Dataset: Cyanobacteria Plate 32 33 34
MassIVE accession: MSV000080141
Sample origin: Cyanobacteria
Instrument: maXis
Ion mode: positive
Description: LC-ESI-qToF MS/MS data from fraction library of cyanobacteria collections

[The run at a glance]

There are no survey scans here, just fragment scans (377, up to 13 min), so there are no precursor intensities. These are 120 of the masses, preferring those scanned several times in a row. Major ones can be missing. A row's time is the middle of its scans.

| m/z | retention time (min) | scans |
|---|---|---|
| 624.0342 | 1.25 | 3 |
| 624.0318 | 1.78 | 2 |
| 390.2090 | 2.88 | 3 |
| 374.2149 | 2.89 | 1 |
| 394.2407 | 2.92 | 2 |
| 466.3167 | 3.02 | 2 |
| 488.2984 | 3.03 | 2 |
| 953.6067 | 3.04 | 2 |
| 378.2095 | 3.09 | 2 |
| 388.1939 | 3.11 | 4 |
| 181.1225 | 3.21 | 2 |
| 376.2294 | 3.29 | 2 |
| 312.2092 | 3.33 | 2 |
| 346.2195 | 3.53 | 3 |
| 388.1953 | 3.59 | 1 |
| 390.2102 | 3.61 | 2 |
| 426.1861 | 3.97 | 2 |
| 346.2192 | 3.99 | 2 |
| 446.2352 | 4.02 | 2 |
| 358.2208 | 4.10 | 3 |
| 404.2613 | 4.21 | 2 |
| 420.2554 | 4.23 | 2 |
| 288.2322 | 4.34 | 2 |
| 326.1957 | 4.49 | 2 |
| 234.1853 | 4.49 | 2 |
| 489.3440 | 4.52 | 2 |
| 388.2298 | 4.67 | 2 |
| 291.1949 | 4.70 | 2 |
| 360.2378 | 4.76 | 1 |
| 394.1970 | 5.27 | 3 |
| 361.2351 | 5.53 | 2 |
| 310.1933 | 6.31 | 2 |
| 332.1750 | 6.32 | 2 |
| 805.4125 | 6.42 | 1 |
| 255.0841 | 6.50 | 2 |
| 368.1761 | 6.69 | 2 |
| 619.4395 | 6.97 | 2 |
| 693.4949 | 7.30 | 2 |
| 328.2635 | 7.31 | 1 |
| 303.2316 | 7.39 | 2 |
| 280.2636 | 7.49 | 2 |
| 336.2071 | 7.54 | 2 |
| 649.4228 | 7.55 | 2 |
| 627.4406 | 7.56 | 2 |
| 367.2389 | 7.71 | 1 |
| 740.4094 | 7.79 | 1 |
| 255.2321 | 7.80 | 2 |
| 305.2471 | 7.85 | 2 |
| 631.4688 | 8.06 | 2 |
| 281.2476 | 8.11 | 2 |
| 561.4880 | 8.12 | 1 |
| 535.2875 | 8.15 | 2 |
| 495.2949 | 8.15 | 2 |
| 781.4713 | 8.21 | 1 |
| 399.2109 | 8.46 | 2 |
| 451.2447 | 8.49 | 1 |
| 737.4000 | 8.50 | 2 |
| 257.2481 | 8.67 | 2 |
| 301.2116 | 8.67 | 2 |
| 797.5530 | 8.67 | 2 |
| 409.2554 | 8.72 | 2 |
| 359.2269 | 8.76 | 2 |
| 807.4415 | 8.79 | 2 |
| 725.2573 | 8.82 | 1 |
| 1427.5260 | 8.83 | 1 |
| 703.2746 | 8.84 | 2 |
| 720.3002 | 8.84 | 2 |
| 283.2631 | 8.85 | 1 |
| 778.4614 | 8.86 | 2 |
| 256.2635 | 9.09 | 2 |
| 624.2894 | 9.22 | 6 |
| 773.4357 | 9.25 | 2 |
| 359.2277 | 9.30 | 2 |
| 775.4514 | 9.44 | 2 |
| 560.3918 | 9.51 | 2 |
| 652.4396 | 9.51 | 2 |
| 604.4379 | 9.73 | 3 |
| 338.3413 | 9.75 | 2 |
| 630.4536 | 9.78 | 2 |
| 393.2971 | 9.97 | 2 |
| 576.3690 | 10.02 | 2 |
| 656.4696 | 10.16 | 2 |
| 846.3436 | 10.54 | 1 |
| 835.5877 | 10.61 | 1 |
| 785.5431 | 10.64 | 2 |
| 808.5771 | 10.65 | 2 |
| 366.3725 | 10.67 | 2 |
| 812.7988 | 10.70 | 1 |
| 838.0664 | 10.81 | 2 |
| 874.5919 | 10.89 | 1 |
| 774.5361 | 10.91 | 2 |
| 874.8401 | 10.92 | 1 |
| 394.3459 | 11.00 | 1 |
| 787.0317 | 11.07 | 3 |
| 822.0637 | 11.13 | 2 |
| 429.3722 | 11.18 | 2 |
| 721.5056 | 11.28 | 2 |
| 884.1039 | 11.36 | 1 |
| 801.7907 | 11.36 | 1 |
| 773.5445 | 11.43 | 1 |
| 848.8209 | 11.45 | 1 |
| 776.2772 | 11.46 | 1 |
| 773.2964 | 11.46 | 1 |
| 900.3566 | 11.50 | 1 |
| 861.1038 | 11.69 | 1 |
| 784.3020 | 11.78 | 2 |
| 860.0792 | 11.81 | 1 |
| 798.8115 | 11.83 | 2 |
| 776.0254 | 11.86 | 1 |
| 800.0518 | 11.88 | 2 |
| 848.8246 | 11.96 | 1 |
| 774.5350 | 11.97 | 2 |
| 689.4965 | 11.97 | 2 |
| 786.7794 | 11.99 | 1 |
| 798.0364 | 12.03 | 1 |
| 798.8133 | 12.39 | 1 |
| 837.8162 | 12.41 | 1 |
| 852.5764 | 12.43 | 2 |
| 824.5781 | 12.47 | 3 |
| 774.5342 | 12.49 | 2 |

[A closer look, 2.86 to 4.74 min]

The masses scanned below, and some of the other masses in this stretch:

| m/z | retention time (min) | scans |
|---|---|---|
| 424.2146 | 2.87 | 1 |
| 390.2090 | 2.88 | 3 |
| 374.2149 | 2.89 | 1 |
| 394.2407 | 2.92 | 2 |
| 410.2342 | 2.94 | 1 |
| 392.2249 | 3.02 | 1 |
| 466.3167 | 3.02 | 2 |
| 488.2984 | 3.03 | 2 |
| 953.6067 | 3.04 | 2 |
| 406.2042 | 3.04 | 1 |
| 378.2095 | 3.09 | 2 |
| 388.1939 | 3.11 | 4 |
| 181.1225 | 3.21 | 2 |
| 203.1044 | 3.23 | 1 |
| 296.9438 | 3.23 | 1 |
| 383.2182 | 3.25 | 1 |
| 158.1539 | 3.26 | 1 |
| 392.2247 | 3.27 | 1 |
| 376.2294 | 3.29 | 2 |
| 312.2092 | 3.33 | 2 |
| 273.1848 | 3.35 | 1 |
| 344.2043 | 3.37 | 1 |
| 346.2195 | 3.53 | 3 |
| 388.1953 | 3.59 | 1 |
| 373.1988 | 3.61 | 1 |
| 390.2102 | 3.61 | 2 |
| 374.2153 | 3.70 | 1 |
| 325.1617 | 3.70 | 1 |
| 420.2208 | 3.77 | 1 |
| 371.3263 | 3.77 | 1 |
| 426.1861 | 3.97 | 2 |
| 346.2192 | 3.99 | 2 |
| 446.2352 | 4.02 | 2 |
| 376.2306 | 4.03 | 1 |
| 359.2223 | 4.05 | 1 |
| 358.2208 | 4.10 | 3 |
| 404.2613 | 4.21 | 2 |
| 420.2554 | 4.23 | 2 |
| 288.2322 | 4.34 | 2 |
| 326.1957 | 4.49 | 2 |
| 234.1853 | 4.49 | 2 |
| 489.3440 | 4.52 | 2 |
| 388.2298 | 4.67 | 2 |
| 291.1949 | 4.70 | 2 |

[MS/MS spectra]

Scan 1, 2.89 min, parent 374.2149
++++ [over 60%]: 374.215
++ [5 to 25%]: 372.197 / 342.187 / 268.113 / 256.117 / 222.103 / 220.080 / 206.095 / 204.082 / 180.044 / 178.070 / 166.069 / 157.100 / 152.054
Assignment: Precursor loses CH4O to 342.187.

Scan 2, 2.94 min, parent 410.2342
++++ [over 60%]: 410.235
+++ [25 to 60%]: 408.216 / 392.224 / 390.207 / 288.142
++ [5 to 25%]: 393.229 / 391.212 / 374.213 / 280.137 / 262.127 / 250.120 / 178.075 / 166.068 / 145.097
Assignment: Ion formula probably C22H36NO4S+. A better scan would help confirm this.

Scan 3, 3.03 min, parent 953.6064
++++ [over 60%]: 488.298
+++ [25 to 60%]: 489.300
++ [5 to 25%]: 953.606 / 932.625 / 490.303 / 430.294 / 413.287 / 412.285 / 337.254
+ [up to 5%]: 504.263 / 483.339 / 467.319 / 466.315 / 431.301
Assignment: The ion is C52H86N2NaO12+. Estimated probability 1.00. Class: Steroids and steroid derivatives.
Assigned peaks: 337.254: C24H33O+; 412.285: C26H38NO3+; 467.319: C23H47O9+; 953.606: precursor

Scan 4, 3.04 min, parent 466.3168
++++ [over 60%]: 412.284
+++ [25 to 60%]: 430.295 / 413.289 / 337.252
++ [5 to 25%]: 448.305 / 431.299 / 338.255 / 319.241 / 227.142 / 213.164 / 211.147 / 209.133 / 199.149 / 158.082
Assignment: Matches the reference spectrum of glycocholic acid. Formula C26H43NO6, ion [M+H]+, structure CC(CCC(=O)NCC(=O)O)C1CCC2C3C(O)CC4CC(O)CCC4(C)C3CC(O)C12C.
Assigned peaks: 158.082: C7H12NO3+ from *C(C)CCC(=O)NCC(=O)O; 199.149: C15H19+; 209.133: C16H17+; 211.147: C16H19+; 213.164: C16H21+; 227.142: C16H19O+; 319.241: C24H31+; 337.252: C24H33O+; 412.284: C26H38NO3+ (loss of 3 H2O); 430.295: C26H40NO4+ (loss of 2 H2O); 448.305: C26H42NO5+ (loss of H2O)

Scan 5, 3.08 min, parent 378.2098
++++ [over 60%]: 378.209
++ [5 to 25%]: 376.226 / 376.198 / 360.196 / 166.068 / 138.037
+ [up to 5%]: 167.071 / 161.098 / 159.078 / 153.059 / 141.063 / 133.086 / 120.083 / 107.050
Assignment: By mass alone: 133.086 C6H13O3+. Commonly read as 133.086 (polyethylene glycol unit), though other structures fit.

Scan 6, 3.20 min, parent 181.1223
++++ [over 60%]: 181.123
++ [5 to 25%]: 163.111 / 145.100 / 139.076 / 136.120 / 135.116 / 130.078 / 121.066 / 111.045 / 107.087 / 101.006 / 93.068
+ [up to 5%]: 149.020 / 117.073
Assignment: Tentatively Dihydroactinidiolide, CC1(C)CCCC2(C)OC(=O)C=C12 (C11H16O2, [M+H]+). A better scan would help confirm this. Estimated probability 0.69.
Possible structures for C11H16O2 [M+H]+ (probability): 0.69 Dihydroactinidiolide, CC1(C)CCCC2(C)OC(=O)C=C12; 0.06 3,6,6-trimethyl-4,5,7,7a-tetrahydro-1-benzofuran-2-one, CC1=C2CCC(C)(C)CC2OC1=O; 0.04 3,4-dimethyl-1-oxaspiro[4.5]dec-3-en-2-one, CC1=C(C)C2(CCCCC2)OC1=O; 0.21 something else
Assigned peaks: 121.066: C8H9O+ (loss of C3H8O); 130.078: C10H10+•; 135.116: C10H15+ (loss of CH2O2); 139.076: C8H11O2+ (loss of C3H6); 145.100: C11H13+ (loss of 2 H2O); 163.111: C11H15O+ (loss of H2O); 181.123: precursor

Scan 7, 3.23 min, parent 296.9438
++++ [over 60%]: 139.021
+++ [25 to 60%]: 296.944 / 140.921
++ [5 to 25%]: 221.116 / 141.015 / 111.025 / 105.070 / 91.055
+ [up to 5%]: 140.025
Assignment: By mass alone: 91.055 C7H7+.

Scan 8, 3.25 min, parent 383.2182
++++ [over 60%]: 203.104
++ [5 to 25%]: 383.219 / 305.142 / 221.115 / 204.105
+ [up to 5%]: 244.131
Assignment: Comes out with scan 6, and together they fit one molecule, C11H16O2, as [M+H]+ there and [2M+Na]+ here. The ion is then C22H32NaO4+.
Assigned peaks: 203.104: C11H16NaO2+; 221.115: C11H18NaO3+; 383.219: precursor

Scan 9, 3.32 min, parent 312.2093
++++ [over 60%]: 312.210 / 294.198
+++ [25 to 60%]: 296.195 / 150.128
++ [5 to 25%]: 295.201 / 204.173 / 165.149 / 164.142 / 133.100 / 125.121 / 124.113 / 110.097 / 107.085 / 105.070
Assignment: Ion formula probably C18H31ClNO+. Estimated probability 0.59.
Assigned peaks: 105.070: C8H9+; 107.085: C8H11+; 110.097: C7H12N+; 124.113: C8H14N+; 133.100: C10H13+; 150.128: C10H16N+; 294.198: C18H29ClN+ (loss of H2O); 312.210: precursor

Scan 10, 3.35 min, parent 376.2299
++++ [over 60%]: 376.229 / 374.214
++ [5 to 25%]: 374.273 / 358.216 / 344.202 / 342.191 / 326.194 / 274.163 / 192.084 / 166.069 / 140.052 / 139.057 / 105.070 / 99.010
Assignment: Ion formula probably C22H34NO2S+. A better scan would help confirm this.

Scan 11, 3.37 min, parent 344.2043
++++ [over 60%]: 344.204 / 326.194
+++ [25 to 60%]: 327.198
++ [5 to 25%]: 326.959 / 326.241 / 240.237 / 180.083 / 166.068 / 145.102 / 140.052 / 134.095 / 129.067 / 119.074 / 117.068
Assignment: Precursor loses H2O to 326.194.

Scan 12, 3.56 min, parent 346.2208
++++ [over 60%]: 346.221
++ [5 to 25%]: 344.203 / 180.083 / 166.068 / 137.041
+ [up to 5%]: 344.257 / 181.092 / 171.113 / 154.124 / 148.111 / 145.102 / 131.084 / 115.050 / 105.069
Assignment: By mass alone: 145.102 C11H13+. Tentative formulas, best first: C21H32NOS+ 0.22.

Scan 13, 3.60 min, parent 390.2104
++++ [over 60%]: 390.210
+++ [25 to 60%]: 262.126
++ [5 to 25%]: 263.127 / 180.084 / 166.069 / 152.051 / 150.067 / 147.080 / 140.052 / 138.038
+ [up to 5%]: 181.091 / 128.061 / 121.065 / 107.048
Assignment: Ion formula probably C22H32NO3S+. A better scan would help confirm this. Estimated probability 0.66.
Assigned peaks: 121.065: C8H9O+; 138.038: C7H8NS+; 140.052: C7H10NS+; 147.080: C10H11O+; 150.067: C9H10O2+•; 166.069: C9H12NS+; 180.084: C10H14NS+; 181.091: C10H15NS+•; 262.126: C15H20NOS+; 390.210: precursor

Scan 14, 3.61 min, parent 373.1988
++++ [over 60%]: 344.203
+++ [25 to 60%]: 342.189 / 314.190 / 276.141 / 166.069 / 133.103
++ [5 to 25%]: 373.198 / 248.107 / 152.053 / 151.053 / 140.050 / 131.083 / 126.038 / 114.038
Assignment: Ion formula probably C20H30NaO5+. A better scan would help confirm this. Some main peaks are unassigned, so the spectrum may be mixed.

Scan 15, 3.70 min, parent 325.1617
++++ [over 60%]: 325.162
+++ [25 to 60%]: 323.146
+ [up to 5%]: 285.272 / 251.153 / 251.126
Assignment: Ion formula probably C15H26NaO6+. Another ion of the same compound would help confirm this.

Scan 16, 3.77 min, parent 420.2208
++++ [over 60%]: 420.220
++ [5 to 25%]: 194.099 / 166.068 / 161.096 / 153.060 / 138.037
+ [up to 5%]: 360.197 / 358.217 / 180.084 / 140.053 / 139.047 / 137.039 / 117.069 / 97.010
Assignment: By mass alone: 117.069 C9H9+.

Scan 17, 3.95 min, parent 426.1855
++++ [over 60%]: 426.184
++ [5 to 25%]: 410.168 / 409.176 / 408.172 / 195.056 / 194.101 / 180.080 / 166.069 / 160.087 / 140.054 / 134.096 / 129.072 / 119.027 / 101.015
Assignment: Precursor loses H2O to 408.172. Tentative formulas, best first: C23H28N3O3S+ 0.59. The first would be C23H27N3O3S as [M+H]+. Assuming C23H28N3O3S+: fragments: 408.172 C23H26N3O2S+, 195.056 C12H7N2O+, 194.101 C11H16NS+, 166.069 C9H12NS+, 160.087 C9H10N3+, 140.054 C7H10NS+, 134.096 C9H12N+, 119.027 C3H7N2OS+.

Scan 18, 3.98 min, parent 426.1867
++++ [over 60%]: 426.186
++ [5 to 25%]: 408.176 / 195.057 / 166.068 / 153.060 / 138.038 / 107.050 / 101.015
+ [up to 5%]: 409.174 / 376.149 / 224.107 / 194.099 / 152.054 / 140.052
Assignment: Precursor loses H2O to 408.176. By mass alone: 107.050 C7H7O+. Tentative formulas, best first: C22H33ClNO3S+ 0.10.

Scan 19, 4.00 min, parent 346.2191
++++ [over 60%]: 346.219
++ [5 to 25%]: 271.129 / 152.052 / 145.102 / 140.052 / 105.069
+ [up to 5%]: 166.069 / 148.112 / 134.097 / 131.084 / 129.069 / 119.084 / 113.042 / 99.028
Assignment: By mass alone: 148.112 C10H14N+, 145.102 C11H13+, 134.097 C9H12N+.

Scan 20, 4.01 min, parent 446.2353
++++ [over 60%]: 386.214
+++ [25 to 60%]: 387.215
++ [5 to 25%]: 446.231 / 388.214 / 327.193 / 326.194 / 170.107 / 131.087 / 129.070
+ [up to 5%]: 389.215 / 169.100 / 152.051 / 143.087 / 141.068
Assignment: Precursor loses C2H4O2 to 386.214. By mass alone: 129.070 C10H9+.

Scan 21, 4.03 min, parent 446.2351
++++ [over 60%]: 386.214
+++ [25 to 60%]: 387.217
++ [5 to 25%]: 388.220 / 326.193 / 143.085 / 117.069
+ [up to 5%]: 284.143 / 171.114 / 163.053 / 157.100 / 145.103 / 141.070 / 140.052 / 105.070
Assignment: Precursor loses C2H4O2 to 386.214. By mass alone: 143.085 C11H11+.

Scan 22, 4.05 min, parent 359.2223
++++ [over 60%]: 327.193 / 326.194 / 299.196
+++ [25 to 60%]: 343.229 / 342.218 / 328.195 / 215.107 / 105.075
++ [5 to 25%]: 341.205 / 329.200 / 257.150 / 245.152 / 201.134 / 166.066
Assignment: The ion is C22H31O4+.

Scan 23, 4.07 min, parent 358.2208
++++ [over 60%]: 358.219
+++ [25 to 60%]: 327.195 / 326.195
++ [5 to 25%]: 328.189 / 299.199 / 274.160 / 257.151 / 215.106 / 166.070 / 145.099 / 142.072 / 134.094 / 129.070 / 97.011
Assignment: Precursor loses CH4O to 326.195. By mass alone: 129.070 C10H9+.

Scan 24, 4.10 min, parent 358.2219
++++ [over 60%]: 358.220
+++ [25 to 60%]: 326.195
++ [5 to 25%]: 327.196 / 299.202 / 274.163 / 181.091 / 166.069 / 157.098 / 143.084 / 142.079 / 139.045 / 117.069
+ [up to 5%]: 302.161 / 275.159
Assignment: Precursor loses CH4O to 326.195.

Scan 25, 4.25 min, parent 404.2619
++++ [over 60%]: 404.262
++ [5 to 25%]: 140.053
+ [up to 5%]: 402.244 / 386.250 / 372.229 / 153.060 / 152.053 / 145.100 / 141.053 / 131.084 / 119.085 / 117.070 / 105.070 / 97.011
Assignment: Precursor loses H2O to 386.250. Tentative formulas, best first: C24H38NO2S+ 0.76. The first would be C24H37NO2S as [M+H]+. Assuming C24H38NO2S+: peaks explained: 386.250 C24H36NOS+, 152.053 C8H10NS+, 140.053 C7H10NS+, 119.085 C9H11+, 117.070 C9H9+, 105.070 C8H9+, 97.011 C5H5S+.

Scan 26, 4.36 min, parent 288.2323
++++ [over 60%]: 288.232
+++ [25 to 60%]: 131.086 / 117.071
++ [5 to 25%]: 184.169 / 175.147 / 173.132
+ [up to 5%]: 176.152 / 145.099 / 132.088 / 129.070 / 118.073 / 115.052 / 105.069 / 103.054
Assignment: C19H30NO+; most likely C19H29NO as [M+H]+. No structure assigned. Estimated probability 0.80.
Assigned peaks: 103.054: C8H7+; 105.069: C8H9+; 117.071: C9H9+; 129.070: C10H9+; 131.086: C10H11+; 173.132: C13H17+; 175.147: C13H19+; 184.169: C11H22NO+; 288.232: precursor

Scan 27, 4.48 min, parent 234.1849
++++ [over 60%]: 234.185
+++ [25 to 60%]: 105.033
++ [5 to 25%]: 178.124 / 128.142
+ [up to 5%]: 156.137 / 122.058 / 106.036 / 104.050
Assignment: Tentatively N,N-dibutylbenzamide, CCCCN(CCCC)C(=O)c1ccccc1 (C15H23NO, [M+H]+). Estimated probability 0.51.
Possible structures for C15H23NO [M+H]+ (probability): 0.51 N,N-dibutylbenzamide, CCCCN(CCCC)C(=O)c1ccccc1; 0.49 something else
Assigned peaks: 104.050: C7H6N+; 105.033: C7H5O+; 128.142: C8H18N+; 156.137: C9H18NO+ (loss of C6H6); 178.124: C11H16NO+ (loss of C4H8); 234.185: precursor

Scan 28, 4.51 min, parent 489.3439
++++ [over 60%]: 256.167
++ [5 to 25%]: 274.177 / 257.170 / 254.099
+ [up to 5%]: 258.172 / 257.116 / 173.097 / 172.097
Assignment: Elutes with scan 27, and together they fit one molecule, C15H23NO, as [M+H]+ there and [2M+Na]+ here. The ion is then C30H46N2NaO2+.
Assigned peaks: 256.167: C15H23NNaO+; 274.177: C15H25NNaO2+

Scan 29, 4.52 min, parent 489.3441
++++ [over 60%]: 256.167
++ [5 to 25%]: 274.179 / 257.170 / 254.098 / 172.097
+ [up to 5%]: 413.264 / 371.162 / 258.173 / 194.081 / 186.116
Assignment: Appears at about the same time as scan 27, and the two masses fit one molecule, C15H23NO, as [M+H]+ there and [2M+Na]+ here. The ion is then C30H46N2NaO2+.
Assigned peaks: 256.167: C15H23NNaO+

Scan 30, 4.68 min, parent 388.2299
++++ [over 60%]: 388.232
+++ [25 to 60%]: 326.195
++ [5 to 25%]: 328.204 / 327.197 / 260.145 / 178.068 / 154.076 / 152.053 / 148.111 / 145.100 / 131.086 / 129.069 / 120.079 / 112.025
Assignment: By mass alone: 131.086 C10H11+.

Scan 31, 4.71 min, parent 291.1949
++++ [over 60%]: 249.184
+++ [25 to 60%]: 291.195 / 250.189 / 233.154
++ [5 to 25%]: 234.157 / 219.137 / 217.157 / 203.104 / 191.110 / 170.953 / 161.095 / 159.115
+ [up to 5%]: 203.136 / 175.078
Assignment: The ion is C18H27O3+. A better scan would help confirm this. Estimated probability 0.98.
Possible structures (probability): 0.07 COC(=O)CC(O)c1cc(C(C)(C)C)c(O)c(C(C)(C)C)c1 as [M+H-H2O]+; 0.04 1-(3,5-ditert-butyl-4-hydroxyphenyl)butane-1,3-dione, CC(=O)CC(=O)c1cc(C(C)(C)C)c(O)c(C(C)(C)C)c1 as [M+H]+; 0.89 something else
Assigned peaks: 161.095: C11H13O+; 217.157: C15H21O+ (loss of C3H6O2); 219.137: C14H19O2+ (loss of C4H8O); 233.154: C15H21O2+ (loss of C3H6O); 249.184: C16H25O2+ (loss of C2H2O); 291.195: precursor

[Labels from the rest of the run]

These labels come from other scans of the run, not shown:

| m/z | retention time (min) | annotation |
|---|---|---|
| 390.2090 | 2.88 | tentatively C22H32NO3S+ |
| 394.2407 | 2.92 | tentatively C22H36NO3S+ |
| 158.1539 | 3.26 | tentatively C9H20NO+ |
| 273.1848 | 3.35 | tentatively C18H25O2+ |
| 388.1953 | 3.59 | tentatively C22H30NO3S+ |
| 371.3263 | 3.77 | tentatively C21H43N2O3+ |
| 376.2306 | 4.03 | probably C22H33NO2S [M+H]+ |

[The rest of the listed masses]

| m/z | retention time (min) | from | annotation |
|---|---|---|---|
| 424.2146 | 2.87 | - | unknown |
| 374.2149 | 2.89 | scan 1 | unknown |
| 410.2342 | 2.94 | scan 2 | tentatively C22H36NO4S+ |
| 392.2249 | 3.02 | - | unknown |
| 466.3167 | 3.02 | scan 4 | putatively glycocholic acid, C26H43NO6 [M+H]+ |
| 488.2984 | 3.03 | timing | probably [M+Na]+ of the molecule that gives 466.3167 (putatively glycocholic acid) |
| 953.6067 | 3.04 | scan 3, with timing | probably [2M+Na]+ of the molecule that gives 466.3167 (putatively glycocholic acid) |
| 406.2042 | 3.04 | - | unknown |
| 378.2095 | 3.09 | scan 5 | unknown |
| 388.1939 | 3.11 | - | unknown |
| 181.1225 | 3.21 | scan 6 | tentatively Dihydroactinidiolide, C11H16O2 [M+H]+ |
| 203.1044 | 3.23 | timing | probably [M+Na]+ of the molecule that gives 181.1225 (tentatively Dihydroactinidiolide) |
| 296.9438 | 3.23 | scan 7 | unknown |
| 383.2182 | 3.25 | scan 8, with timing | probably [2M+Na]+ of the molecule that gives 181.1225 (tentatively Dihydroactinidiolide) |
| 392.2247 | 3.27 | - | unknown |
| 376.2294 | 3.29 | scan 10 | tentatively C22H34NO2S+ |
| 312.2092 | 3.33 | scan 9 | tentatively C18H31ClNO+ |
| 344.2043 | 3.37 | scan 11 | unknown |
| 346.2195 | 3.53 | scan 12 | unknown |
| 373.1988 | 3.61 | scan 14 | tentatively C20H30NaO5+ (the spectrum may be mixed) |
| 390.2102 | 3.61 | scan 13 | tentatively C22H32NO3S+ |
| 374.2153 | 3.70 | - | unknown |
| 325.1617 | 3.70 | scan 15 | tentatively C15H26NaO6+ |
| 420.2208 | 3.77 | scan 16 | unknown |
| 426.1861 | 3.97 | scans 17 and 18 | unknown |
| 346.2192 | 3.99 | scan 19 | unknown |
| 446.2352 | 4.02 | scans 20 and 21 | unknown |
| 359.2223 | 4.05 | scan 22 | probably C22H31O4+ |
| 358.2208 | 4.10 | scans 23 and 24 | unknown |
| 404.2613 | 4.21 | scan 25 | unknown |
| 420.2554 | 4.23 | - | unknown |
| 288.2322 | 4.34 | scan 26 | probably C19H29NO [M+H]+ |
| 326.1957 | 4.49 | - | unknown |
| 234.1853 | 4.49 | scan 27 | tentatively N,N-dibutylbenzamide, C15H23NO [M+H]+, usually a lab contaminant |
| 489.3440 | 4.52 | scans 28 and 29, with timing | probably [2M+Na]+ of the molecule that gives 234.1853 (tentatively N,N-dibutylbenzamide), usually a lab contaminant |
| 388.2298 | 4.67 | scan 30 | unknown |
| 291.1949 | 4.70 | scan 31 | probably C18H27O3+ |

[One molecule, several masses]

- At 3.02 min, 3 masses probably come from one molecule, putatively glycocholic acid (C26H43NO6): 466.3167 [M+H]+, 488.2984 [M+Na]+ and 953.6067 [2M+Na]+.
- At 3.21 min, 3 masses probably come from one molecule, tentatively Dihydroactinidiolide (C11H16O2): 181.1225 [M+H]+, 203.1044 [M+Na]+ and 383.2182 [2M+Na]+.
- At 4.49 min, 2 masses probably come from one molecule, tentatively N,N-dibutylbenzamide (C15H23NO), usually a lab contaminant: 234.1853 [M+H]+ and 489.3440 [2M+Na]+.